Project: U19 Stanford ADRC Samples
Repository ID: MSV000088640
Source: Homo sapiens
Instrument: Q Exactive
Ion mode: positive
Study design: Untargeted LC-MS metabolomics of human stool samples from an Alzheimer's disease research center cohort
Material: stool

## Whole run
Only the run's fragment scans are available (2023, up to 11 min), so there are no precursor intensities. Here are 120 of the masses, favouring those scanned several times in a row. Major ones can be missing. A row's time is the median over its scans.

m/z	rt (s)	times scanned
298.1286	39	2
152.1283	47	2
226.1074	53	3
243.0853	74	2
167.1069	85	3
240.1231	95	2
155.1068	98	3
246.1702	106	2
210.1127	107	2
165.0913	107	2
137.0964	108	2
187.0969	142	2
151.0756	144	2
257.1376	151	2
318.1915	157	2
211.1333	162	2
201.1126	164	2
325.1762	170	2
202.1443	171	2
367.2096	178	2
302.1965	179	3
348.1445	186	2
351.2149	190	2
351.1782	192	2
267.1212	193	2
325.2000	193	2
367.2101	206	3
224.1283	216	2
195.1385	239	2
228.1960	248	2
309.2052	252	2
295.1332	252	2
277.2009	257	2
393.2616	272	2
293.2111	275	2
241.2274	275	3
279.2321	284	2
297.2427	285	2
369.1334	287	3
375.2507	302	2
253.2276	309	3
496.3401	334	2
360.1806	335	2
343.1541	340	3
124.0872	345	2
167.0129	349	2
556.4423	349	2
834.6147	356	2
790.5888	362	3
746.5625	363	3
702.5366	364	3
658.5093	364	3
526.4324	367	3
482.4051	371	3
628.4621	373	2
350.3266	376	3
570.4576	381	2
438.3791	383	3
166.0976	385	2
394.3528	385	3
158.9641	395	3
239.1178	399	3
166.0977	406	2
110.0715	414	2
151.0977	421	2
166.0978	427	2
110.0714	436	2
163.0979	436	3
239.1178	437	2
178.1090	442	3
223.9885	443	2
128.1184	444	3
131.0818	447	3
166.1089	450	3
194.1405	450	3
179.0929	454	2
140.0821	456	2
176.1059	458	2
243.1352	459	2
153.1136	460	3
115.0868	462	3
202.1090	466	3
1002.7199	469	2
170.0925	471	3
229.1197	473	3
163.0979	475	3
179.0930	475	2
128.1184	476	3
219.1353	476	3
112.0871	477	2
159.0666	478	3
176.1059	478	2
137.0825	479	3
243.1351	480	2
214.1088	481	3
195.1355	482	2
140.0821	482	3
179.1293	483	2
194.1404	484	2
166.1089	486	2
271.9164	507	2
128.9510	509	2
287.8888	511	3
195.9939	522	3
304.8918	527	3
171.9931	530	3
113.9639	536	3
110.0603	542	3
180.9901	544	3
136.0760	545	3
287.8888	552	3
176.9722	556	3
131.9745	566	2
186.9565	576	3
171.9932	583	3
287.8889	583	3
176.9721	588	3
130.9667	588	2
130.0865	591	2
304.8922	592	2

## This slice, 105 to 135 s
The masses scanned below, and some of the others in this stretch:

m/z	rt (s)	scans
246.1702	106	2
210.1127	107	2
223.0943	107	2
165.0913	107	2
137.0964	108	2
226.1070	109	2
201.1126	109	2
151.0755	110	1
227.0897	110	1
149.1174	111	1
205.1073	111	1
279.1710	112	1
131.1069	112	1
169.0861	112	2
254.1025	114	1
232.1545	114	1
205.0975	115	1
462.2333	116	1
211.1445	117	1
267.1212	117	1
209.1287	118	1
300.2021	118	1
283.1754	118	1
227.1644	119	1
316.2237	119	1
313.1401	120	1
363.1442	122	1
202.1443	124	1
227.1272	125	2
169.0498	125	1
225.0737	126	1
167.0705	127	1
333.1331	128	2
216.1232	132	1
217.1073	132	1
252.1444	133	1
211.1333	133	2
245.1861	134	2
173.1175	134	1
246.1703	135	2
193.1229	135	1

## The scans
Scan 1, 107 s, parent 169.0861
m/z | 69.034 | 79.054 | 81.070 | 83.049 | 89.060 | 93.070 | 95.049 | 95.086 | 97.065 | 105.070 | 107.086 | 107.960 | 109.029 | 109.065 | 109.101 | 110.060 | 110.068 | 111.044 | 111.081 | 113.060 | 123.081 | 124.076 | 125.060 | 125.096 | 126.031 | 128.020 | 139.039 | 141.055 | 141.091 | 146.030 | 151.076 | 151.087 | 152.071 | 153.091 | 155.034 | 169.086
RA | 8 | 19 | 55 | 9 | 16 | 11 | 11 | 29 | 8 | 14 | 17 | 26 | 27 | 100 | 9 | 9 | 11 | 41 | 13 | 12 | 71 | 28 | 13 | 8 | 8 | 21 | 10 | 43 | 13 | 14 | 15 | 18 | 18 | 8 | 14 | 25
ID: The ion is C9H13O3+.
Fragment ions: 169.086 C9H13O3+ (precursor) | 151.076 C9H11O2+ loss of H2O | 141.091 C8H13O2+ loss of CO | 141.055 C7H9O3+ loss of C2H4 | 139.039 C7H7O3+ loss of C2H6 | 125.096 C8H13O+ loss of CO2 | 125.060 C7H9O2+ loss of C2H4O | 123.081 C8H11O+ loss of CH2O2 | 113.060 C6H9O2+ loss of C3H4O | 111.081 C7H11O+ loss of C2H2O2 | 111.044 C6H7O2+ loss of C3H6O | 109.065 C7H9O+ loss of C2H4O2 | 109.029 C6H5O2+ loss of C3H8O | 107.086 C8H11+ loss of CH2O3 | 105.070 C8H9+ loss of CH2O2 + H2O | 97.065 C6H9O+ loss of C3H4O2 | 95.086 C7H11+ loss of C2H2O3 | 95.049 C6H7O+ loss of C3H6O2 | 93.070 C7H9+ loss of C2H4O3 | 89.060 C4H9O2+ loss of C5H4O | 83.049 C5H7O+ loss of C4H6O2 | 81.070 C6H9+ loss of C3H4O3 | 79.054 C6H7+ loss of C3H6O3 | 69.034 C4H5O+

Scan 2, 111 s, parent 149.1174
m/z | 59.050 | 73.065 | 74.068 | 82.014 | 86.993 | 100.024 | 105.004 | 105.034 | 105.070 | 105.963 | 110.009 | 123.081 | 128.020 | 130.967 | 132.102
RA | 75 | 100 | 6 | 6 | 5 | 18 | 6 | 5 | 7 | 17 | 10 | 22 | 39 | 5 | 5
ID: Likely formula C7H16O3 ([M+H]+, ion C7H17O3+).
Fragment ions: 73.065 C4H9O+ loss of C3H8O2 | 59.050 C3H7O+ loss of C4H10O2

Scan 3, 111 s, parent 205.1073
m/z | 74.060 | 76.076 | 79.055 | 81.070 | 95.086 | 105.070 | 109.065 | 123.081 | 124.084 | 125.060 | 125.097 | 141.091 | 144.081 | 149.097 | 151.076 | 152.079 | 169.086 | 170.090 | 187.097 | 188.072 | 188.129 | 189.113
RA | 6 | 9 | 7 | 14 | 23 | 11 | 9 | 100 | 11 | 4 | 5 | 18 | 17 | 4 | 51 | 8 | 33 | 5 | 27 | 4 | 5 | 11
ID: The ion is C9H17O5+.
Fragment ions: 187.097 C9H15O4+ loss of H2O | 169.086 C9H13O3+ loss of 2 H2O | 151.076 C9H11O2+ loss of 3 H2O | 141.091 C8H13O2+ loss of CH2O2 + H2O | 125.097 C8H13O+ loss of CH4O4 | 125.060 C7H9O2+ | 123.081 C8H11O+ | 109.065 C7H9O+ | 105.070 C8H9+ | 95.086 C7H11+ | 81.070 C6H9+ | 79.055 C6H7+

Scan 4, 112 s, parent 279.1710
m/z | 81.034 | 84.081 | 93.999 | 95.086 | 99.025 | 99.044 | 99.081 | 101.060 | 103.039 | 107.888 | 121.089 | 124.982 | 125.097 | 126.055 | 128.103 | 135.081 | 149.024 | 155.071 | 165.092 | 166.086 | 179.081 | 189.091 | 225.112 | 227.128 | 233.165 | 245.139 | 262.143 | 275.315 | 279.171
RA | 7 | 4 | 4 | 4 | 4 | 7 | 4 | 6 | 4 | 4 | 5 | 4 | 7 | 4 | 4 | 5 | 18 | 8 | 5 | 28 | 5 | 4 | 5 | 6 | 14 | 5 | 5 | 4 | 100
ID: Likely formula C15H22N2O3 ([M+H]+, ion C15H23N2O3+).
Fragment ions: 279.171 C15H23N2O3+ (precursor) | 233.165 C14H21N2O+ loss of CH2O2 | 189.091 C12H13O2+ loss of C3H10N2O | 179.081 C9H11N2O2+ | 166.086 C9H12NO2+ | 165.092 C10H13O2+ | 155.071 C8H11O3+ | 149.024 C8H5O3+ | 135.081 C9H11O+ | 126.055 C6H8NO2+ | 125.097 C8H13O+ | 121.089 C8H11N+• | 103.039 C4H7O3+ | 101.060 C5H9O2+ | 99.081 C6H11O+ | 99.044 C5H7O2+ | 95.086 C7H11+ | 84.081 C5H10N+ | 81.034 C5H5O+
Ranked candidates for C15H22N2O3 [M+H]+: H-Leu-Phe-OH, CC(C)CC(N)C(=O)NC(Cc1ccccc1)C(=O)O: 7% | H-Ile-Phe, CCC(C)C(N)C(=O)NC(Cc1ccccc1)C(=O)O: 4% | other: 89%

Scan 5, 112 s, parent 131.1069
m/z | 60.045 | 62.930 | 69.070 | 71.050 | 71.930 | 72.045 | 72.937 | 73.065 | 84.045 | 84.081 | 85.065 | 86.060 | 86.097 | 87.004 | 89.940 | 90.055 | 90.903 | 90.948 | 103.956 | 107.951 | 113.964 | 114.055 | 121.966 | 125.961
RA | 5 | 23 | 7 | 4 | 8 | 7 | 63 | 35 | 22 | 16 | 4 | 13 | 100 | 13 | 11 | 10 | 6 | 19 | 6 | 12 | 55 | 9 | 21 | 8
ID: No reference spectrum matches. Formula: undetermined. By mass alone: 86.097 C5H12N+, 86.060 C4H8NO+, 84.081 C5H10N+, 73.065 C4H9O+, 72.045 C3H6NO+, 69.070 C5H9+, 60.045 C2H6NO+.

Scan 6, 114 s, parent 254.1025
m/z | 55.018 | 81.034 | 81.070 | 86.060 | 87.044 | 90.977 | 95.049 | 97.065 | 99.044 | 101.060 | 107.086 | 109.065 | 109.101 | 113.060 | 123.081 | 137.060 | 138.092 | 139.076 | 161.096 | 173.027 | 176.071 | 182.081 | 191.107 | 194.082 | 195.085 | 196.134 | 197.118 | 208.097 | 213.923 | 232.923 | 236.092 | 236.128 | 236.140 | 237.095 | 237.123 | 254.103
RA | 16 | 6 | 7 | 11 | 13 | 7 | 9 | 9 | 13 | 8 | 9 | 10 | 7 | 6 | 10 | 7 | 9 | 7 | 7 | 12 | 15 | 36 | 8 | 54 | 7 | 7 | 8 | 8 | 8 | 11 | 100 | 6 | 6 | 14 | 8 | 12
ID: Likely formula C12H15NO5 ([M+H]+, ion C12H16NO5+).
Fragment ions: 254.103 C12H16NO5+ (precursor) | 236.092 C12H14NO4+ loss of H2O | 208.097 C11H14NO3+ loss of CH2O2 | 194.082 C10H12NO3+ loss of C2H4O2 | 182.081 C9H12NO3+ loss of C3H4O2 | 176.071 C10H10NO2+ loss of C2H6O3 | 161.096 C11H13O+ loss of CH3NO4 | 139.076 C8H11O2+ | 138.092 C8H12NO+ | 137.060 C8H9O2+ | 123.081 C8H11O+ | 113.060 C6H9O2+ | 109.101 C8H13+ | 109.065 C7H9O+ | 107.086 C8H11+ | 101.060 C5H9O2+ | 99.044 C5H7O2+ | 97.065 C6H9O+ | 95.049 C6H7O+ | 87.044 C4H7O2+ | 86.060 C4H8NO+ | 81.070 C6H9+ | 81.034 C5H5O+ | 55.018 C3H3O+

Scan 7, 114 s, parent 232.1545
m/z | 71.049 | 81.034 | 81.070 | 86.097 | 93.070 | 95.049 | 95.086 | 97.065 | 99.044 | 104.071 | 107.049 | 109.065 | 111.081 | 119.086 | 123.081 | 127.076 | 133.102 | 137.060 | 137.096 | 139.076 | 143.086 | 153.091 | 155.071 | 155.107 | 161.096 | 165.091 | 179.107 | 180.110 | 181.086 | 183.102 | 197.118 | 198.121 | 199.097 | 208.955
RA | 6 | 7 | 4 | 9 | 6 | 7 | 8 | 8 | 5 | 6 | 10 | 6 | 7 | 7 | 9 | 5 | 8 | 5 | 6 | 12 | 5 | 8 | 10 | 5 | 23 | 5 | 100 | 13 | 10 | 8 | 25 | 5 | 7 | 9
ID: The ion is C11H22NO4+.
Fragment ions: 197.118 C11H17O3+ loss of H2O + NH3 | 183.102 C10H15O3+ | 179.107 C11H15O2+ loss of 2 H2O + NH3 | 165.091 C10H13O2+ | 161.096 C11H13O+ | 155.107 C9H15O2+ loss of C2H7NO2 | 155.071 C8H11O3+ | 153.091 C9H13O2+ | 143.086 C11H11+ | 139.076 C8H11O2+ | 137.096 C9H13O+ | 137.060 C8H9O2+ | 133.102 C10H13+ | 127.076 C7H11O2+ | 123.081 C8H11O+ | 119.086 C9H11+ | 111.081 C7H11O+ | 109.065 C7H9O+ | 107.049 C7H7O+ | 99.044 C5H7O2+ | 97.065 C6H9O+ | 95.086 C7H11+ | 95.049 C6H7O+ | 93.070 C7H9+ | 81.070 C6H9+ | 81.034 C5H5O+ | 71.049 C4H7O+

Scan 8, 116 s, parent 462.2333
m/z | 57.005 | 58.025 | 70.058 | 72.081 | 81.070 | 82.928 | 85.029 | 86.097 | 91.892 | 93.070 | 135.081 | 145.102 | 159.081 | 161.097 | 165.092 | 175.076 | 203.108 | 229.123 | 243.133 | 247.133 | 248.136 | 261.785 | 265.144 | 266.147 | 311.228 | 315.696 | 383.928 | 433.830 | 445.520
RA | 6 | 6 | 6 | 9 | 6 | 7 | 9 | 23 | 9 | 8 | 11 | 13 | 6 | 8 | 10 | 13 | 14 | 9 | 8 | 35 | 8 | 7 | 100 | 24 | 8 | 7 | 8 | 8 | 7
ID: The ion is C21H36NO10+. Likely class: Prenol lipids.
Fragment ions: 265.144 C15H21O4+ | 247.133 C15H19O3+ | 229.123 C15H17O2+ | 203.108 C13H15O2+ | 175.076 C11H11O2+ | 165.092 C10H13O2+ | 159.081 C11H11O+ | 145.102 C11H13+ | 135.081 C9H11O+ | 93.070 C7H9+ | 85.029 C4H5O2+ | 81.070 C6H9+

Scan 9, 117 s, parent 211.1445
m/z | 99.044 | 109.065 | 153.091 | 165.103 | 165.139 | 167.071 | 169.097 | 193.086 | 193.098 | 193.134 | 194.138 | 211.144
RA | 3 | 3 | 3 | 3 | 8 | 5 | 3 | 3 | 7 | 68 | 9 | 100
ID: The ion is C11H19N2O2+.
Fragment ions: 211.144 C11H19N2O2+ (precursor) | 193.134 C11H17N2O+ loss of H2O | 169.097 C8H13N2O2+ loss of C3H6 | 165.139 C10H17N2+ loss of CH2O2 | 165.103 C9H13N2O+ loss of C2H6O | 153.091 C9H13O2+ loss of C2H6N2 | 109.065 C7H9O+ | 99.044 C5H7O2+

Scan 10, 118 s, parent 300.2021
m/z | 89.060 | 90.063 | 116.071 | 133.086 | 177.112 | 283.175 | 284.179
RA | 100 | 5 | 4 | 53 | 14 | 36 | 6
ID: Hexaethylene glycol, OCCOCCOCCOCCOCCOCCO; C12H26O7, [M+NH4]+. No standard was run. Likely class: Organooxygen compounds.
Fragment ions: 283.175 C12H27O7+ loss of NH3 | 133.086 C6H13O3+ (piece *CCOCCOCCO) | 89.060 C4H9O2+ (piece *CCOCCO)
Ranked candidates for C12H26O7 [M+NH4]+: Hexaethylene glycol, OCCOCCOCCOCCOCCOCCO: 94% | other: 6%

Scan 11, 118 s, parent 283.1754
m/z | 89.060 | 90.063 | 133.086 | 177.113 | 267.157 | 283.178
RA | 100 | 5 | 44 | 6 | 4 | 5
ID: Comes out with scan 10, and the two masses fit one molecule, C12H26O7, as [M+NH4]+ there and [M+H]+ here. Hexaethylene glycol, C12H26O7, [M+H]+, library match (level 2). SMILES OCCOCCOCCOCCOCCOCCO.
Fragment ions: 283.178 C12H27O7+ (precursor) | 177.113 C8H17O4+ (piece *CCOCCOCCOCCO) | 133.086 C6H13O3+ (piece *CCOCCOCCO) | 89.060 C4H9O2+ (piece *CCOCCO)

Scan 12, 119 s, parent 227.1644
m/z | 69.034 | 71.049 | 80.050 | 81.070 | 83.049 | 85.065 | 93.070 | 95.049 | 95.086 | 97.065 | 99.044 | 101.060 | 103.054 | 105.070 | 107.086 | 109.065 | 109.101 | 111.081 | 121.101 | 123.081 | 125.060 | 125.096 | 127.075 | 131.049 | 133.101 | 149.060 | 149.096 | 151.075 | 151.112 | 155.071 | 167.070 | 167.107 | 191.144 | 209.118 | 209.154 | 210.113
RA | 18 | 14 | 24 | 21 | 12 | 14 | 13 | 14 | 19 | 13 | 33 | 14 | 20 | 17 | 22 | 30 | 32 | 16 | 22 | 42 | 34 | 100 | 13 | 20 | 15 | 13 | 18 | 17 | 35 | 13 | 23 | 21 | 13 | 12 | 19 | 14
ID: The ion is C13H23O3+.
Fragment ions: 209.154 C13H21O2+ loss of H2O | 191.144 C13H19O+ loss of 2 H2O | 167.107 C10H15O2+ loss of C3H8O | 155.071 C8H11O3+ loss of C5H12 | 151.112 C10H15O+ loss of C3H8O2 | 149.096 C10H13O+ | 133.101 C10H13+ | 127.075 C7H11O2+ | 125.096 C8H13O+ | 125.060 C7H9O2+ | 123.081 C8H11O+ | 121.101 C9H13+ | 111.081 C7H11O+ | 109.101 C8H13+ | 109.065 C7H9O+ | 107.086 C8H11+ | 105.070 C8H9+ | 103.054 C8H7+ | 101.060 C5H9O2+ | 99.044 C5H7O2+ | 97.065 C6H9O+ | 95.086 C7H11+ | 95.049 C6H7O+ | 93.070 C7H9+ | 85.065 C5H9O+ | 83.049 C5H7O+ | 81.070 C6H9+ | 71.049 C4H7O+ | 69.034 C4H5O+

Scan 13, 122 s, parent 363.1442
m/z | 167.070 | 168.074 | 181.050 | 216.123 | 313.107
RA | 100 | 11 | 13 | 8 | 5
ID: Likely formula C19H22O7 ([M+H]+, ion C19H23O7+).
Fragment ions: 313.107 C18H17O5+ | 181.050 C9H9O4+ | 167.070 C9H11O3+

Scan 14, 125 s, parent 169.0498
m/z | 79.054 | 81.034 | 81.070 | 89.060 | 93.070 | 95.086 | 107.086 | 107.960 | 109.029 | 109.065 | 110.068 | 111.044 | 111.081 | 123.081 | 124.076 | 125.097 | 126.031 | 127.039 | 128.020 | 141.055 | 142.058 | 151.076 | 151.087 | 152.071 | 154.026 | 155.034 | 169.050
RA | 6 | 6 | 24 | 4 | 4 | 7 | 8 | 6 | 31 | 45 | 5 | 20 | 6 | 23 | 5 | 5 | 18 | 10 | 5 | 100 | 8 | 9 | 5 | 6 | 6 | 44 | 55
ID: Likely formula C8H8O4 ([M+H]+, ion C8H9O4+).
Fragment ions: 169.050 C8H9O4+ (precursor) | 155.034 C7H7O4+ loss of CH2 | 141.055 C7H9O3+ loss of CO | 127.039 C6H7O3+ loss of C2H2O | 126.031 C6H6O3+• | 111.044 C6H7O2+ loss of C2H2O2 | 109.029 C6H5O2+ loss of C2H4O2 | 81.070 C6H9+ loss of C2O4 | 81.034 C5H5O+ loss of C3H4O3 | 79.054 C6H7+ loss of C2H2O4
Ranked candidates for C8H8O4 [M+H]+: 2,6-Dimethoxyquinone, COC1=CC(=O)C=C(OC)C1=O: 18% | 2,5-Dimethoxy-1,4-benzoquinone, COC1=CC(=O)C(OC)=CC1=O: 14% | 4,5-dimethoxycyclohexa-3,5-diene-1,2-dione, COC1=CC(=O)C(=O)C=C1OC: 5% | 3,5-dimethoxycyclohexa-3,5-diene-1,2-dione, COC1=CC(=O)C(=O)C(OC)=C1: 4% | other: 59%

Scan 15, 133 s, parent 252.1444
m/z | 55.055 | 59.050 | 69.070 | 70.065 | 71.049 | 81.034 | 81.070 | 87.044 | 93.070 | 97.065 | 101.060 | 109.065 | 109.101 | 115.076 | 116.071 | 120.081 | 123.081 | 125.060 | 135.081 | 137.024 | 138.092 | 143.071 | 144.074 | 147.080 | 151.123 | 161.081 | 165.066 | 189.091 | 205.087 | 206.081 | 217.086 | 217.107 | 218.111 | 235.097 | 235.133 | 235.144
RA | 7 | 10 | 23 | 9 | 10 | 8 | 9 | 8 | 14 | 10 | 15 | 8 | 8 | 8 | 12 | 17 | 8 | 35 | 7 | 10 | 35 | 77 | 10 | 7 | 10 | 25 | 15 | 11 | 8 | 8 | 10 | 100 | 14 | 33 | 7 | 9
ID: The ion is C10H22NO6+. Likely class: Hydroxy acids and derivatives.
Fragment ions: 217.107 C10H17O5+ loss of H2O + NH3 | 161.081 C7H13O4+ loss of C3H9NO2 | 143.071 C7H11O3+ | 137.024 C7H5O3+ | 135.081 C9H11O+ | 125.060 C7H9O2+ | 123.081 C8H11O+ | 115.076 C6H11O2+ | 109.101 C8H13+ | 109.065 C7H9O+ | 101.060 C5H9O2+ | 97.065 C6H9O+ | 93.070 C7H9+ | 87.044 C4H7O2+ | 81.070 C6H9+ | 81.034 C5H5O+ | 71.049 C4H7O+ | 69.070 C5H9+ | 59.050 C3H7O+ | 55.055 C4H7+

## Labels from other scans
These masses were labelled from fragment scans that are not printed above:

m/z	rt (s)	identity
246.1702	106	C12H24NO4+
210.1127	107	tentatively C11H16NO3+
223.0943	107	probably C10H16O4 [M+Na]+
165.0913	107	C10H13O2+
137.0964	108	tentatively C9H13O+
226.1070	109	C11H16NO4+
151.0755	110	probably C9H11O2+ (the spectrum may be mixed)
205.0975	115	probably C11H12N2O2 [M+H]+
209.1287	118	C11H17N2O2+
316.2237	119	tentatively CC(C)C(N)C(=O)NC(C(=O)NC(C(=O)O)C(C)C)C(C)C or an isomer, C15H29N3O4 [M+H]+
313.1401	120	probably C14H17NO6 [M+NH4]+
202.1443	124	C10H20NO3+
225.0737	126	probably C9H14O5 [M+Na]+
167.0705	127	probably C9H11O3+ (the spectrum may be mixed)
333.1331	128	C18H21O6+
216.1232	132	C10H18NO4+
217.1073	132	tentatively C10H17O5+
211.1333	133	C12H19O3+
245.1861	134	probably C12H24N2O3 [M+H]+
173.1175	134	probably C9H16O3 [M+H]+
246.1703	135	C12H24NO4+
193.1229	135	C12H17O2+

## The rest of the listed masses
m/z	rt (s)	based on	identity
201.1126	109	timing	probably [M+H]+ of the molecule that gives 223.0943 (C10H16O4)
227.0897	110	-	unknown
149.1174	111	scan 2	probably C7H16O3 [M+H]+
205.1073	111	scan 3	C9H17O5+
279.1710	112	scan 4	probably C15H22N2O3 [M+H]+
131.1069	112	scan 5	unknown
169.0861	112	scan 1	C9H13O3+
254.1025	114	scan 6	probably C12H15NO5 [M+H]+
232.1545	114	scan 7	C11H22NO4+
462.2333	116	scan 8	C21H36NO10+
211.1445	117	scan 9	C11H19N2O2+
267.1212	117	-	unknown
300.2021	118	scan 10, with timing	probably [M+NH4]+ of the molecule that gives 283.1754 (putatively Hexaethylene glycol), usually a lab contaminant
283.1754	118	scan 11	putatively Hexaethylene glycol, C12H26O7 [M+H]+, usually a lab contaminant
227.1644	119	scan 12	C13H23O3+
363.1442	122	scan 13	probably C19H22O7 [M+H]+
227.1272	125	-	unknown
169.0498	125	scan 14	probably C8H8O4 [M+H]+
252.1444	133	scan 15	C10H22NO6+

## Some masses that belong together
- At 107 s, 2 masses probably come from one molecule, C10H16O4: 223.0943 [M+Na]+ and 201.1126 [M+H]+.
- At 118 s, 2 masses probably come from one molecule, putatively Hexaethylene glycol (C12H26O7), usually a lab contaminant: 283.1754 [M+H]+ and 300.2021 [M+NH4]+.